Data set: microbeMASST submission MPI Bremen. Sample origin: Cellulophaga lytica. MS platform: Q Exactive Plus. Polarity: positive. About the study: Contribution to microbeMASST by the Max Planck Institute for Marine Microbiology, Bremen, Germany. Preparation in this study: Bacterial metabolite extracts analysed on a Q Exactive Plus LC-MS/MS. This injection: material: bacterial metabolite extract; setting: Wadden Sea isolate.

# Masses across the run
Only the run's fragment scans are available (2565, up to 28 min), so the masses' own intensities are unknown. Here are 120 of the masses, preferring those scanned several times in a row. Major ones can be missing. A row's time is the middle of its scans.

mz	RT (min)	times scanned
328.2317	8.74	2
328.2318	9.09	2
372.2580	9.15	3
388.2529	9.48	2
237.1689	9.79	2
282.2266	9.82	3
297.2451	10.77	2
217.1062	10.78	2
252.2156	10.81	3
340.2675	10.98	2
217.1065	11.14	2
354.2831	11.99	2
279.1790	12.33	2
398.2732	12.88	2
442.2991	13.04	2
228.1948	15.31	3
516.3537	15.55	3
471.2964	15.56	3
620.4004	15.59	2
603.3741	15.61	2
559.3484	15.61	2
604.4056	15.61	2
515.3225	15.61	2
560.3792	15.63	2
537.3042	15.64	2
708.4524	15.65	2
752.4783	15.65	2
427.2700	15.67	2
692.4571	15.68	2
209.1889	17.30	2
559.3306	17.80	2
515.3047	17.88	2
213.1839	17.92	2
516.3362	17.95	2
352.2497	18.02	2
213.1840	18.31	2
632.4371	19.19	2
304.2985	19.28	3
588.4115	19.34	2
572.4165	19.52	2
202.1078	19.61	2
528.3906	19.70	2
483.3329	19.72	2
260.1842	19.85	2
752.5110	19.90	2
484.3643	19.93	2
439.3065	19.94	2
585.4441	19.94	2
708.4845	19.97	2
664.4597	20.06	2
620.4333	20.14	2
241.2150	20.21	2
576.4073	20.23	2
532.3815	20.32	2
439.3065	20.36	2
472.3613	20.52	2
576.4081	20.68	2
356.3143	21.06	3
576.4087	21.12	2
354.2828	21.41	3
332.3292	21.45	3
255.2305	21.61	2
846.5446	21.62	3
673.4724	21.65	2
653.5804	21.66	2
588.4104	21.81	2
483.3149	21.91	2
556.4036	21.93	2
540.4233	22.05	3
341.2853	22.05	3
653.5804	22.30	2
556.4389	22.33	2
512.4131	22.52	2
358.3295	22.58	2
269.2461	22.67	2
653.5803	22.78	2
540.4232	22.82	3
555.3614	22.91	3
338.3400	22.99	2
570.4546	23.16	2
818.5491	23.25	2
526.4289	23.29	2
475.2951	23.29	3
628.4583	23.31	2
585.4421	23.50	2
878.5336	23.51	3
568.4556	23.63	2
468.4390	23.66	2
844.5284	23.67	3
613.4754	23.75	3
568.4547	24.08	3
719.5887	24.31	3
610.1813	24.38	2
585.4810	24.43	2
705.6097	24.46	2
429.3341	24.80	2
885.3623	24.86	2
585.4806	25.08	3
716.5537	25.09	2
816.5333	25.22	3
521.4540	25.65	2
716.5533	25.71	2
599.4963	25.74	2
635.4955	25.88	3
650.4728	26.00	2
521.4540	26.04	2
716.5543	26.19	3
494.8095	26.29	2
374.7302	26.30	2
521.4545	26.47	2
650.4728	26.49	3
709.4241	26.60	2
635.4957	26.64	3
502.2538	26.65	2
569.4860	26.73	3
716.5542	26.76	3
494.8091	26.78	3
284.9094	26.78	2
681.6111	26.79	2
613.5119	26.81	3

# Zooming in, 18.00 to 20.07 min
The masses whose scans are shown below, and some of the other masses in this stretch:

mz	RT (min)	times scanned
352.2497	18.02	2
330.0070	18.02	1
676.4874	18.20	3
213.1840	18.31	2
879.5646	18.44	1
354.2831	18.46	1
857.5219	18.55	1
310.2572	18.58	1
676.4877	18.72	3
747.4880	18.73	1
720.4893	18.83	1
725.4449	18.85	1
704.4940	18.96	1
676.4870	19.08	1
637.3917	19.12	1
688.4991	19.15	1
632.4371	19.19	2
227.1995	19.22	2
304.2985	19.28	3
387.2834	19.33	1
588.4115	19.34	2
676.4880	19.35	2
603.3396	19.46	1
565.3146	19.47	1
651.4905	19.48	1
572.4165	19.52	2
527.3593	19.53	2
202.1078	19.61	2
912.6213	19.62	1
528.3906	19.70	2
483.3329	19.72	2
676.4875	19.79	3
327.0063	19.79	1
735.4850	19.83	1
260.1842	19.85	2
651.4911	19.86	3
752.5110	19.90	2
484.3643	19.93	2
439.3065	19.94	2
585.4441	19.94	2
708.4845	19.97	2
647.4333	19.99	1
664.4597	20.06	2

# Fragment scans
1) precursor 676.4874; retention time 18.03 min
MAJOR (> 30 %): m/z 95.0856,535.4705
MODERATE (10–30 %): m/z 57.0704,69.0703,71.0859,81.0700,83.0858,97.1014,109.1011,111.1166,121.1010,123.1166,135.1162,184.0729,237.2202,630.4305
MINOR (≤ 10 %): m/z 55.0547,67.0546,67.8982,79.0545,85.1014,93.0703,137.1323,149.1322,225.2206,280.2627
Ion formula C36H71NO8P+; adduct and structure open. Estimated probability 1.00. Likely class: Glycerophospholipids.
Fragment ions:
- 55.0547 C4H7+
- 57.0704 C4H9+
- 67.0546 C5H7+
- 69.0703 C5H9+
- 71.0859 C5H11+
- 81.0700 C6H9+
- 83.0858 C6H11+
- 85.1014 C6H13+
- 95.0856 C7H11+
- 97.1014 C7H13+
- 109.1011 C8H13+
- 111.1166 C8H15+
- 121.1010 C9H13+
- 123.1166 C9H15+
- 135.1162 C10H15+
- 137.1323 C10H17+
- 184.0729 C5H15NO4P+
- 237.2202 C16H29O+
- 535.4705 C34H63O4+

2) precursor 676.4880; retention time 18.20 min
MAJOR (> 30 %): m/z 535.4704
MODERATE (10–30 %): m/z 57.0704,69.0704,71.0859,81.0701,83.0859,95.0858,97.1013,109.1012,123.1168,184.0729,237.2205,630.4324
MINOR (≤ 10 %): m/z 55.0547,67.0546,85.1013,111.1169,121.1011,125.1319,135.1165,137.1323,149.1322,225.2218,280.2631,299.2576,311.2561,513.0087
Ion formula C36H71NO8P+; adduct and structure open. Estimated probability 1.00.
Fragment ions:
- 57.0704 C4H9+
- 67.0546 C5H7+
- 69.0704 C5H9+
- 71.0859 C5H11+
- 81.0701 C6H9+
- 83.0859 C6H11+
- 85.1013 C6H13+
- 95.0858 C7H11+
- 97.1013 C7H13+
- 109.1012 C8H13+
- 121.1011 C9H13+
- 123.1168 C9H15+
- 135.1165 C10H15+
- 137.1323 C10H17+
- 184.0729 C5H15NO4P+
- 237.2205 C16H29O+
- 535.4704 C34H63O4+

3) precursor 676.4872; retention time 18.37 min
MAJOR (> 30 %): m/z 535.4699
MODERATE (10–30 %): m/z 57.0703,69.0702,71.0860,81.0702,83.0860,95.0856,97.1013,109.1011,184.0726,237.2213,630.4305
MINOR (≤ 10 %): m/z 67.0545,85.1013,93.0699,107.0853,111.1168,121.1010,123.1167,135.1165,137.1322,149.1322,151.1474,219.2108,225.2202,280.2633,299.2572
Ion formula C36H71NO8P+; adduct and structure open. Estimated probability 1.00. Likely class: Glycerophospholipids.
Fragment ions:
- 57.0703 C4H9+
- 67.0545 C5H7+
- 69.0702 C5H9+
- 71.0860 C5H11+
- 81.0702 C6H9+
- 83.0860 C6H11+
- 85.1013 C6H13+
- 95.0856 C7H11+
- 97.1013 C7H13+
- 109.1011 C8H13+
- 111.1168 C8H15+
- 121.1010 C9H13+
- 123.1167 C9H15+
- 135.1165 C10H15+
- 137.1322 C10H17+
- 184.0726 C5H15NO4P+
- 225.2202 C15H29O+
- 237.2213 C16H29O+
- 535.4699 C34H63O4+

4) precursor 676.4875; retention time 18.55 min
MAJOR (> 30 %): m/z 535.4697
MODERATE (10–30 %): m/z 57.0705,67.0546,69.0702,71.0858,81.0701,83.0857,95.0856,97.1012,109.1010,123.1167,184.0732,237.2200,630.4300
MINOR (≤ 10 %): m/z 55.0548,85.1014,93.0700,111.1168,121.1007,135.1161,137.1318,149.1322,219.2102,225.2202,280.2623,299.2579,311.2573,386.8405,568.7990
Ion formula C36H71NO8P+; adduct and structure open. Estimated probability 1.00. Likely class: Glycerophospholipids.
Fragment ions:
- 57.0705 C4H9+
- 67.0546 C5H7+
- 69.0702 C5H9+
- 71.0858 C5H11+
- 81.0701 C6H9+
- 83.0857 C6H11+
- 85.1014 C6H13+
- 95.0856 C7H11+
- 97.1012 C7H13+
- 109.1010 C8H13+
- 111.1168 C8H15+
- 121.1007 C9H13+
- 123.1167 C9H15+
- 135.1161 C10H15+
- 184.0732 C5H15NO4P+
- 225.2202 C15H29O+
- 237.2200 C16H29O+
- 535.4697 C34H63O4+

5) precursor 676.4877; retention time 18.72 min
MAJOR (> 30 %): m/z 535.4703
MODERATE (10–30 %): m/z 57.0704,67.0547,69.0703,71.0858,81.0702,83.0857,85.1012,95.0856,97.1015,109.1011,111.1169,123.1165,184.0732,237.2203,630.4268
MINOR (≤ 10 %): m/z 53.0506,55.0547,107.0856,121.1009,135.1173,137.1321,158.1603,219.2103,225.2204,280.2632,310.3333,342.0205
Ion formula C36H71NO8P+; adduct and structure open. Estimated probability 1.00. Likely class: Glycerophospholipids.
Fragment ions:
- 57.0704 C4H9+
- 67.0547 C5H7+
- 69.0703 C5H9+
- 71.0858 C5H11+
- 81.0702 C6H9+
- 83.0857 C6H11+
- 85.1012 C6H13+
- 95.0856 C7H11+
- 97.1015 C7H13+
- 109.1011 C8H13+
- 111.1169 C8H15+
- 121.1009 C9H13+
- 123.1165 C9H15+
- 135.1173 C10H15+
- 137.1321 C10H17+
- 184.0732 C5H15NO4P+
- 219.2103 C16H27+
- 225.2204 C15H29O+
- 237.2203 C16H29O+
- 280.2632 C18H34NO+
- 535.4703 C34H63O4+
- 630.4268 C34H63O8P+•

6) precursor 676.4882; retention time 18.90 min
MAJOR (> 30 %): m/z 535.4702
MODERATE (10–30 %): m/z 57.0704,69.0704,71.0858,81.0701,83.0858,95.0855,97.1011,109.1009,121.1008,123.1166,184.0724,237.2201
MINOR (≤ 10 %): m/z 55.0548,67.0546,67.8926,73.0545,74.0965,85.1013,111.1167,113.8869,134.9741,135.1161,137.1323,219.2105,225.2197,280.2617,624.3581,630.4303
Ion formula C36H71NO8P+; adduct and structure open. Estimated probability 1.00. Likely class: Glycerophospholipids.
Fragment ions:
- 57.0704 C4H9+
- 67.0546 C5H7+
- 69.0704 C5H9+
- 71.0858 C5H11+
- 81.0701 C6H9+
- 83.0858 C6H11+
- 85.1013 C6H13+
- 95.0855 C7H11+
- 97.1011 C7H13+
- 109.1009 C8H13+
- 111.1167 C8H15+
- 121.1008 C9H13+
- 123.1166 C9H15+
- 135.1161 C10H15+
- 184.0724 C5H15NO4P+
- 237.2201 C16H29O+
- 535.4702 C34H63O4+

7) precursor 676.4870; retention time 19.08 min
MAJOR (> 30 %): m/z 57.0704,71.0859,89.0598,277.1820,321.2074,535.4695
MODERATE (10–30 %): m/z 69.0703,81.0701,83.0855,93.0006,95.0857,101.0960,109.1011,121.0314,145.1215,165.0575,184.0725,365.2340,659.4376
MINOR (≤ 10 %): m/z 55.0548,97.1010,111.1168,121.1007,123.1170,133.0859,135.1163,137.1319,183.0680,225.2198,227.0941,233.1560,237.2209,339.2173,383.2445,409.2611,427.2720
Ion formula C36H71NO8P+; adduct and structure open. Estimated probability 0.95. Likely class: Glycerophospholipids.
Fragment ions:
- 55.0548 C4H7+
- 57.0704 C4H9+
- 69.0703 C5H9+
- 71.0859 C5H11+
- 81.0701 C6H9+
- 83.0855 C6H11+
- 95.0857 C7H11+
- 97.1010 C7H13+
- 101.0960 C6H13O+
- 109.1011 C8H13+
- 121.1007 C9H13+
- 123.1170 C9H15+
- 135.1163 C10H15+
- 137.1319 C10H17+
- 145.1215 C8H17O2+
- 165.0575 C12H7N+•
- 184.0725 C5H15NO4P+
- 237.2209 C16H29O+
- 277.1820 C20H23N+•
- 321.2074 C22H27NO+•
- 339.2173 C19H31O5+
- 365.2340 C24H31NO2+•

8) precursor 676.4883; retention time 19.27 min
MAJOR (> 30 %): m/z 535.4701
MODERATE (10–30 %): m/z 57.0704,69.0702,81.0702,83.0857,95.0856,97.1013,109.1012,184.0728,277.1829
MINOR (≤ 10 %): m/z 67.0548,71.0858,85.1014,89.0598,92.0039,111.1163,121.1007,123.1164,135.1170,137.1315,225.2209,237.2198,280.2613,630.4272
Ion formula C36H71NO8P+; adduct and structure open. Estimated probability 1.00. Likely class: Glycerophospholipids.
Fragment ions:
- 57.0704 C4H9+
- 69.0702 C5H9+
- 71.0858 C5H11+
- 81.0702 C6H9+
- 83.0857 C6H11+
- 85.1014 C6H13+
- 95.0856 C7H11+
- 97.1013 C7H13+
- 109.1012 C8H13+
- 111.1163 C8H15+
- 121.1007 C9H13+
- 123.1164 C9H15+
- 135.1170 C10H15+
- 184.0728 C5H15NO4P+
- 277.1829 C20H23N+•
- 535.4701 C34H63O4+

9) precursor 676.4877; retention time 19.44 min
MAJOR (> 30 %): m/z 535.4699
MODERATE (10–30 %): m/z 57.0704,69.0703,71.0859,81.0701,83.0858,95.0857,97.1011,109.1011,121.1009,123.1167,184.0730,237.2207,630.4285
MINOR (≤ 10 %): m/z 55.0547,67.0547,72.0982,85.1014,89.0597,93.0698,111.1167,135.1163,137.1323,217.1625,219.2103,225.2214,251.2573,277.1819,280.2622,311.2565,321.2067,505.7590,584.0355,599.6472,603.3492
Ion formula C36H71NO8P+; adduct and structure open. Estimated probability 1.00. Likely class: Glycerophospholipids.
Fragment ions:
- 57.0704 C4H9+
- 67.0547 C5H7+
- 69.0703 C5H9+
- 71.0859 C5H11+
- 81.0701 C6H9+
- 83.0858 C6H11+
- 85.1014 C6H13+
- 95.0857 C7H11+
- 97.1011 C7H13+
- 109.1011 C8H13+
- 111.1167 C8H15+
- 121.1009 C9H13+
- 123.1167 C9H15+
- 135.1163 C10H15+
- 184.0730 C5H15NO4P+
- 225.2214 C15H29O+
- 237.2207 C16H29O+
- 535.4699 C34H63O4+

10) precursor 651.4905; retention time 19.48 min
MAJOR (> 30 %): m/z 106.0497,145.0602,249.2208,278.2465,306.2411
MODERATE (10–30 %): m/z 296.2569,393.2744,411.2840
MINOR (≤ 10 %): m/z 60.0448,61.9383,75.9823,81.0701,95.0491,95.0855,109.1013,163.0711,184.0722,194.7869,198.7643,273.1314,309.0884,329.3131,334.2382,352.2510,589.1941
Ion C37H67N2O7+, likely [M+H]+ of C37H66N2O7; structure open. Estimated probability 0.88. Likely class: Carboxylic acids and derivatives.
Fragment ions:
- 60.0448 C2H6NO+
- 81.0701 C6H9+
- 95.0491 C6H7O+
- 95.0855 C7H11+
- 106.0497 C3H8NO3+
- 109.1013 C8H13+
- 145.0602 C5H9N2O3+
- 163.0711 C5H11N2O4+
- 249.2208 C17H29O+
- 278.2465 C18H32NO+
- 334.2382 C20H32NO3+
- 393.2744 C22H37N2O4+
- 411.2840 C22H39N2O5+

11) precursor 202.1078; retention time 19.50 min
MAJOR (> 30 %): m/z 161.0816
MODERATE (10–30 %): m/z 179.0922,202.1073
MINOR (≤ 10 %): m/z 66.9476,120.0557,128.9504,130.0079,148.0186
Ion formula C10H12N5+; adduct and structure open. Estimated probability 0.99.
Fragment ions:
- 161.0816 C8H9N4+ (loss of C2H3N)
- 202.1073 precursor

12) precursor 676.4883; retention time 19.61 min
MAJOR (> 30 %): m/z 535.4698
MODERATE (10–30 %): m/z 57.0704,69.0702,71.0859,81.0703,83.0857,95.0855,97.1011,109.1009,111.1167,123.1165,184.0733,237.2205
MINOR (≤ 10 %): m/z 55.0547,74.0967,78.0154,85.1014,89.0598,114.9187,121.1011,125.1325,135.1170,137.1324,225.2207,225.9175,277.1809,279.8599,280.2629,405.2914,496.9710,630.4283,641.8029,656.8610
Ion formula C36H71NO8P+; adduct and structure open. Estimated probability 1.00.
Fragment ions:
- 57.0704 C4H9+
- 69.0702 C5H9+
- 71.0859 C5H11+
- 81.0703 C6H9+
- 83.0857 C6H11+
- 85.1014 C6H13+
- 95.0855 C7H11+
- 97.1011 C7H13+
- 109.1009 C8H13+
- 111.1167 C8H15+
- 121.1011 C9H13+
- 123.1165 C9H15+
- 125.1325 C9H17+
- 135.1170 C10H15+
- 137.1324 C10H17+
- 184.0733 C5H15NO4P+
- 225.2207 C15H29O+
- 237.2205 C16H29O+
- 280.2629 C18H34NO+
- 535.4698 C34H63O4+

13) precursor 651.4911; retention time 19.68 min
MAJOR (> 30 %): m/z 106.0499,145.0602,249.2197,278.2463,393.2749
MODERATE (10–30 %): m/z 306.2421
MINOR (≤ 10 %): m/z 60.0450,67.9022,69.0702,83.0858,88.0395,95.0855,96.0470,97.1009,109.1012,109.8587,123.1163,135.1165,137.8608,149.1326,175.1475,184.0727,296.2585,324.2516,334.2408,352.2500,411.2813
Ion C37H67N2O7+, likely [M+H]+ of C37H66N2O7; structure open. Estimated probability 0.90. Likely class: Carboxylic acids and derivatives.
Fragment ions:
- 60.0450 C2H6NO+
- 83.0858 C6H11+
- 88.0395 C3H6NO2+
- 95.0855 C7H11+
- 97.1009 C7H13+
- 106.0499 C3H8NO3+
- 109.1012 C8H13+
- 123.1163 C9H15+
- 135.1165 C10H15+
- 145.0602 C5H9N2O3+
- 149.1326 C11H17+
- 175.1475 C13H19+
- 296.2585 C18H34NO2+
- 306.2421 C19H32NO2+
- 393.2749 C22H37N2O4+

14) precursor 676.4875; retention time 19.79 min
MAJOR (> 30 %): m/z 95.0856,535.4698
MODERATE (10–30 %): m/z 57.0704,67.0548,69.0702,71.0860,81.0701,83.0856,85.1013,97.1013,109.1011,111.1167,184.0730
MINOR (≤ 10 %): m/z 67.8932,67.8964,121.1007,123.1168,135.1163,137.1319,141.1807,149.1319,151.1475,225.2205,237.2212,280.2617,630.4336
Ion formula C36H71NO8P+; adduct and structure open. Estimated probability 1.00. Likely class: Glycerophospholipids.
Fragment ions:
- 57.0704 C4H9+
- 67.0548 C5H7+
- 69.0702 C5H9+
- 71.0860 C5H11+
- 81.0701 C6H9+
- 83.0856 C6H11+
- 85.1013 C6H13+
- 95.0856 C7H11+
- 97.1013 C7H13+
- 109.1011 C8H13+
- 111.1167 C8H15+
- 121.1007 C9H13+
- 123.1168 C9H15+
- 135.1163 C10H15+
- 184.0730 C5H15NO4P+
- 225.2205 C15H29O+
- 237.2212 C16H29O+
- 535.4698 C34H63O4+

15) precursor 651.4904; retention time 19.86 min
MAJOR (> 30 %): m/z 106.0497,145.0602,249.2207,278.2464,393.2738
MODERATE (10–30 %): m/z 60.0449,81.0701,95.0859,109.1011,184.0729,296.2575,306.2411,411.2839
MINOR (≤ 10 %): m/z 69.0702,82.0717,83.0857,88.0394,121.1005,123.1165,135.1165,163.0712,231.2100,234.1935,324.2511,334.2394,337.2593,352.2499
Ion C37H67N2O7+, likely [M+H]+ of C37H66N2O7; structure open. Estimated probability 0.91. Likely class: Carboxylic acids and derivatives.
Fragment ions:
- 60.0449 C2H6NO+
- 81.0701 C6H9+
- 83.0857 C6H11+
- 88.0394 C3H6NO2+
- 95.0859 C7H11+
- 106.0497 C3H8NO3+
- 109.1011 C8H13+
- 121.1005 C9H13+
- 135.1165 C10H15+
- 145.0602 C5H9N2O3+
- 163.0712 C5H11N2O4+
- 231.2100 C17H27+
- 249.2207 C17H29O+
- 296.2575 C18H34NO2+
- 393.2738 C22H37N2O4+
- 411.2839 C22H39N2O5+

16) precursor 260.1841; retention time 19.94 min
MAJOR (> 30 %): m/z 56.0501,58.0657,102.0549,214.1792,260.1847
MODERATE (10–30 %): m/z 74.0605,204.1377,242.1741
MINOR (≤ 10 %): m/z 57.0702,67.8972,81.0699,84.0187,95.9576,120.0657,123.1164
Ion formula C13H26NO4+; adduct and structure open. Estimated probability 1.00. Likely class: Carboxylic acids and derivatives.
Fragment ions:
- 56.0501 C3H6N+
- 58.0657 C3H8N+
- 74.0605 C3H8NO+
- 102.0549 C4H8NO2+
- 214.1792 C12H24NO2+ (loss of CH2O2)
- 242.1741 C13H24NO3+ (loss of H2O)
- 260.1847 precursor

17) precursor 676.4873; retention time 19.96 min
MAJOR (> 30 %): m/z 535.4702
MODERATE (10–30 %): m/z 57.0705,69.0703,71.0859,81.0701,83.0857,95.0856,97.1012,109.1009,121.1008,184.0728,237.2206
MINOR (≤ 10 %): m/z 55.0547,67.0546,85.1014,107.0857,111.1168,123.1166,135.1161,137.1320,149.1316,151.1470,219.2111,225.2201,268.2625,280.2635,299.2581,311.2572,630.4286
Ion formula C36H71NO8P+; adduct and structure open. Estimated probability 1.00.
Fragment ions:
- 57.0705 C4H9+
- 67.0546 C5H7+
- 69.0703 C5H9+
- 71.0859 C5H11+
- 81.0701 C6H9+
- 83.0857 C6H11+
- 85.1014 C6H13+
- 95.0856 C7H11+
- 97.1012 C7H13+
- 109.1009 C8H13+
- 111.1168 C8H15+
- 121.1008 C9H13+
- 123.1166 C9H15+
- 135.1161 C10H15+
- 137.1320 C10H17+
- 149.1316 C11H17+
- 184.0728 C5H15NO4P+
- 219.2111 C16H27+
- 225.2201 C15H29O+
- 237.2206 C16H29O+
- 535.4702 C34H63O4+

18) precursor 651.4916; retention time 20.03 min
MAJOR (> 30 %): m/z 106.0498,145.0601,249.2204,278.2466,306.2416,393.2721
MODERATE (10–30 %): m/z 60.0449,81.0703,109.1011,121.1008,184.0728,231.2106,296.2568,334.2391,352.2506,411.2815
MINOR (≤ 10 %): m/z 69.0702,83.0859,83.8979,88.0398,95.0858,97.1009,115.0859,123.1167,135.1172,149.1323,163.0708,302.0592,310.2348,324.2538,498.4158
Ion C37H67N2O7+, likely [M+H]+ of C37H66N2O7; structure open. Estimated probability 0.91. Likely class: Carboxylic acids and derivatives.
Fragment ions:
- 60.0449 C2H6NO+
- 69.0702 C5H9+
- 81.0703 C6H9+
- 83.0859 C6H11+
- 88.0398 C3H6NO2+
- 95.0858 C7H11+
- 97.1009 C7H13+
- 106.0498 C3H8NO3+
- 109.1011 C8H13+
- 121.1008 C9H13+
- 135.1172 C10H15+
- 145.0601 C5H9N2O3+
- 149.1323 C11H17+
- 163.0708 C5H11N2O4+
- 231.2106 C17H27+
- 249.2204 C17H29O+
- 278.2466 C18H32NO+
- 306.2416 C19H32NO2+
- 324.2538 C19H34NO3+
- 334.2391 C23H30N2+•
- 352.2506 C23H32N2O+•

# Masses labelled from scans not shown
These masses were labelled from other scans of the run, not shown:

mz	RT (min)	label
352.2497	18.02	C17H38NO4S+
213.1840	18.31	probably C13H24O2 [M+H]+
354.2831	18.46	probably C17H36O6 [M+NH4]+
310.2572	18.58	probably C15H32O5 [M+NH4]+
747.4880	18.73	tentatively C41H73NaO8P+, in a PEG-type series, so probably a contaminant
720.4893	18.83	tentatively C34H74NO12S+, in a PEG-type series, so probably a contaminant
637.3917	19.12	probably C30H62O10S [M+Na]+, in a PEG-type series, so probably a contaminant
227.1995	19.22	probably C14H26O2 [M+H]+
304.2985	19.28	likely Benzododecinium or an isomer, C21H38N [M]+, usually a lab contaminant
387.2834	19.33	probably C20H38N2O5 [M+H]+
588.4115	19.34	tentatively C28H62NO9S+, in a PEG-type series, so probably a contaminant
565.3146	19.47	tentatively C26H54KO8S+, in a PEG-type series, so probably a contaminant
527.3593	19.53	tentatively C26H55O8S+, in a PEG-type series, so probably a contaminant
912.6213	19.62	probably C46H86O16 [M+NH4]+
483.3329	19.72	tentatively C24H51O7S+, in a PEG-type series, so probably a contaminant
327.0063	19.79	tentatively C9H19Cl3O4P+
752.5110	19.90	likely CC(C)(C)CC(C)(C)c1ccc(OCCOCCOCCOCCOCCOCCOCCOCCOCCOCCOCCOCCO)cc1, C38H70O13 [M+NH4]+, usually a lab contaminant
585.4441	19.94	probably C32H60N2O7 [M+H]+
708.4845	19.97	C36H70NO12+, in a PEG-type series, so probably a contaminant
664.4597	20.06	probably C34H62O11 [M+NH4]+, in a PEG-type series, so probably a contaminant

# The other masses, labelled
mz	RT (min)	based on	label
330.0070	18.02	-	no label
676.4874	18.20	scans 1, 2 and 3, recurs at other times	C36H71NO8P+ (perhaps background, or a peak's tail)
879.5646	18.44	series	probably a PEG-type polymer or detergent, in a series 44.026 Da apart in neutral mass
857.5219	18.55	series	probably a PEG-type polymer or detergent, in a series 44.026 Da apart in neutral mass
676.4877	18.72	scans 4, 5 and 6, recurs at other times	C36H71NO8P+ (perhaps background, or a peak's tail)
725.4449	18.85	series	probably a PEG-type polymer or detergent, in a series 44.026 Da apart in neutral mass
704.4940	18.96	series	probably a PEG-type polymer or detergent, in a series 44.026 Da apart in neutral mass
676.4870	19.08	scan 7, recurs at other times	C36H71NO8P+ (perhaps background, or a peak's tail)
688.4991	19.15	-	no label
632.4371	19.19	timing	probably [M+NH4]+ of the molecule that gives 637.3917 (C30H62O10S), in a PEG-type series, so probably a contaminant
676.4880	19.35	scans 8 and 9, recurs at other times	C36H71NO8P+ (perhaps background, or a peak's tail)
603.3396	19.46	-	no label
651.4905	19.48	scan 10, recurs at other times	probably C37H66N2O7 [M+H]+ (perhaps background, or a peak's tail)
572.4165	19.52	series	probably a PEG-type polymer or detergent, in a series 44.026 Da apart in neutral mass
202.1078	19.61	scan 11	C10H12N5+
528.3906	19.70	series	probably a PEG-type polymer or detergent, in a series 44.026 Da apart in neutral mass
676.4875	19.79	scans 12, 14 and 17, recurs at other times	C36H71NO8P+ (perhaps background, or a peak's tail)
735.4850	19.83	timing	probably [M+H]+ of the molecule that gives 752.5110 (C38H70O13), usually a lab contaminant
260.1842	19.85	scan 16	C13H26NO4+
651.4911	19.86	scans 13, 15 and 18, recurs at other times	probably C37H66N2O7 [M+H]+ (perhaps background, or a peak's tail)
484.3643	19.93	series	probably a PEG-type polymer or detergent, in a series 44.026 Da apart in neutral mass
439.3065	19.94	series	probably a PEG-type polymer or detergent, in a series 44.026 Da apart in neutral mass
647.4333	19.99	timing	probably [M+H]+ of the molecule that gives 664.4597 (C34H62O11), in a PEG-type series, so probably a contaminant

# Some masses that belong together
- At 19.12 min, 2 masses probably come from one molecule, C30H62O10S, in a PEG-type series, so probably a contaminant: 637.3917 [M+Na]+ and 632.4371 [M+NH4]+.
- At 19.90 min, 2 masses probably come from one molecule, likely CC(C)(C)CC(C)(C)c1ccc(OCCOCCOCCOCCOCCOCCOCCOCCOCCOCCOCCOCCO)cc1 (C38H70O13), usually a lab contaminant: 752.5110 [M+NH4]+ and 735.4850 [M+H]+.
- At 20.06 min, 2 masses probably come from one molecule, C34H62O11, in a PEG-type series, so probably a contaminant: 664.4597 [M+NH4]+ and 647.4333 [M+H]+.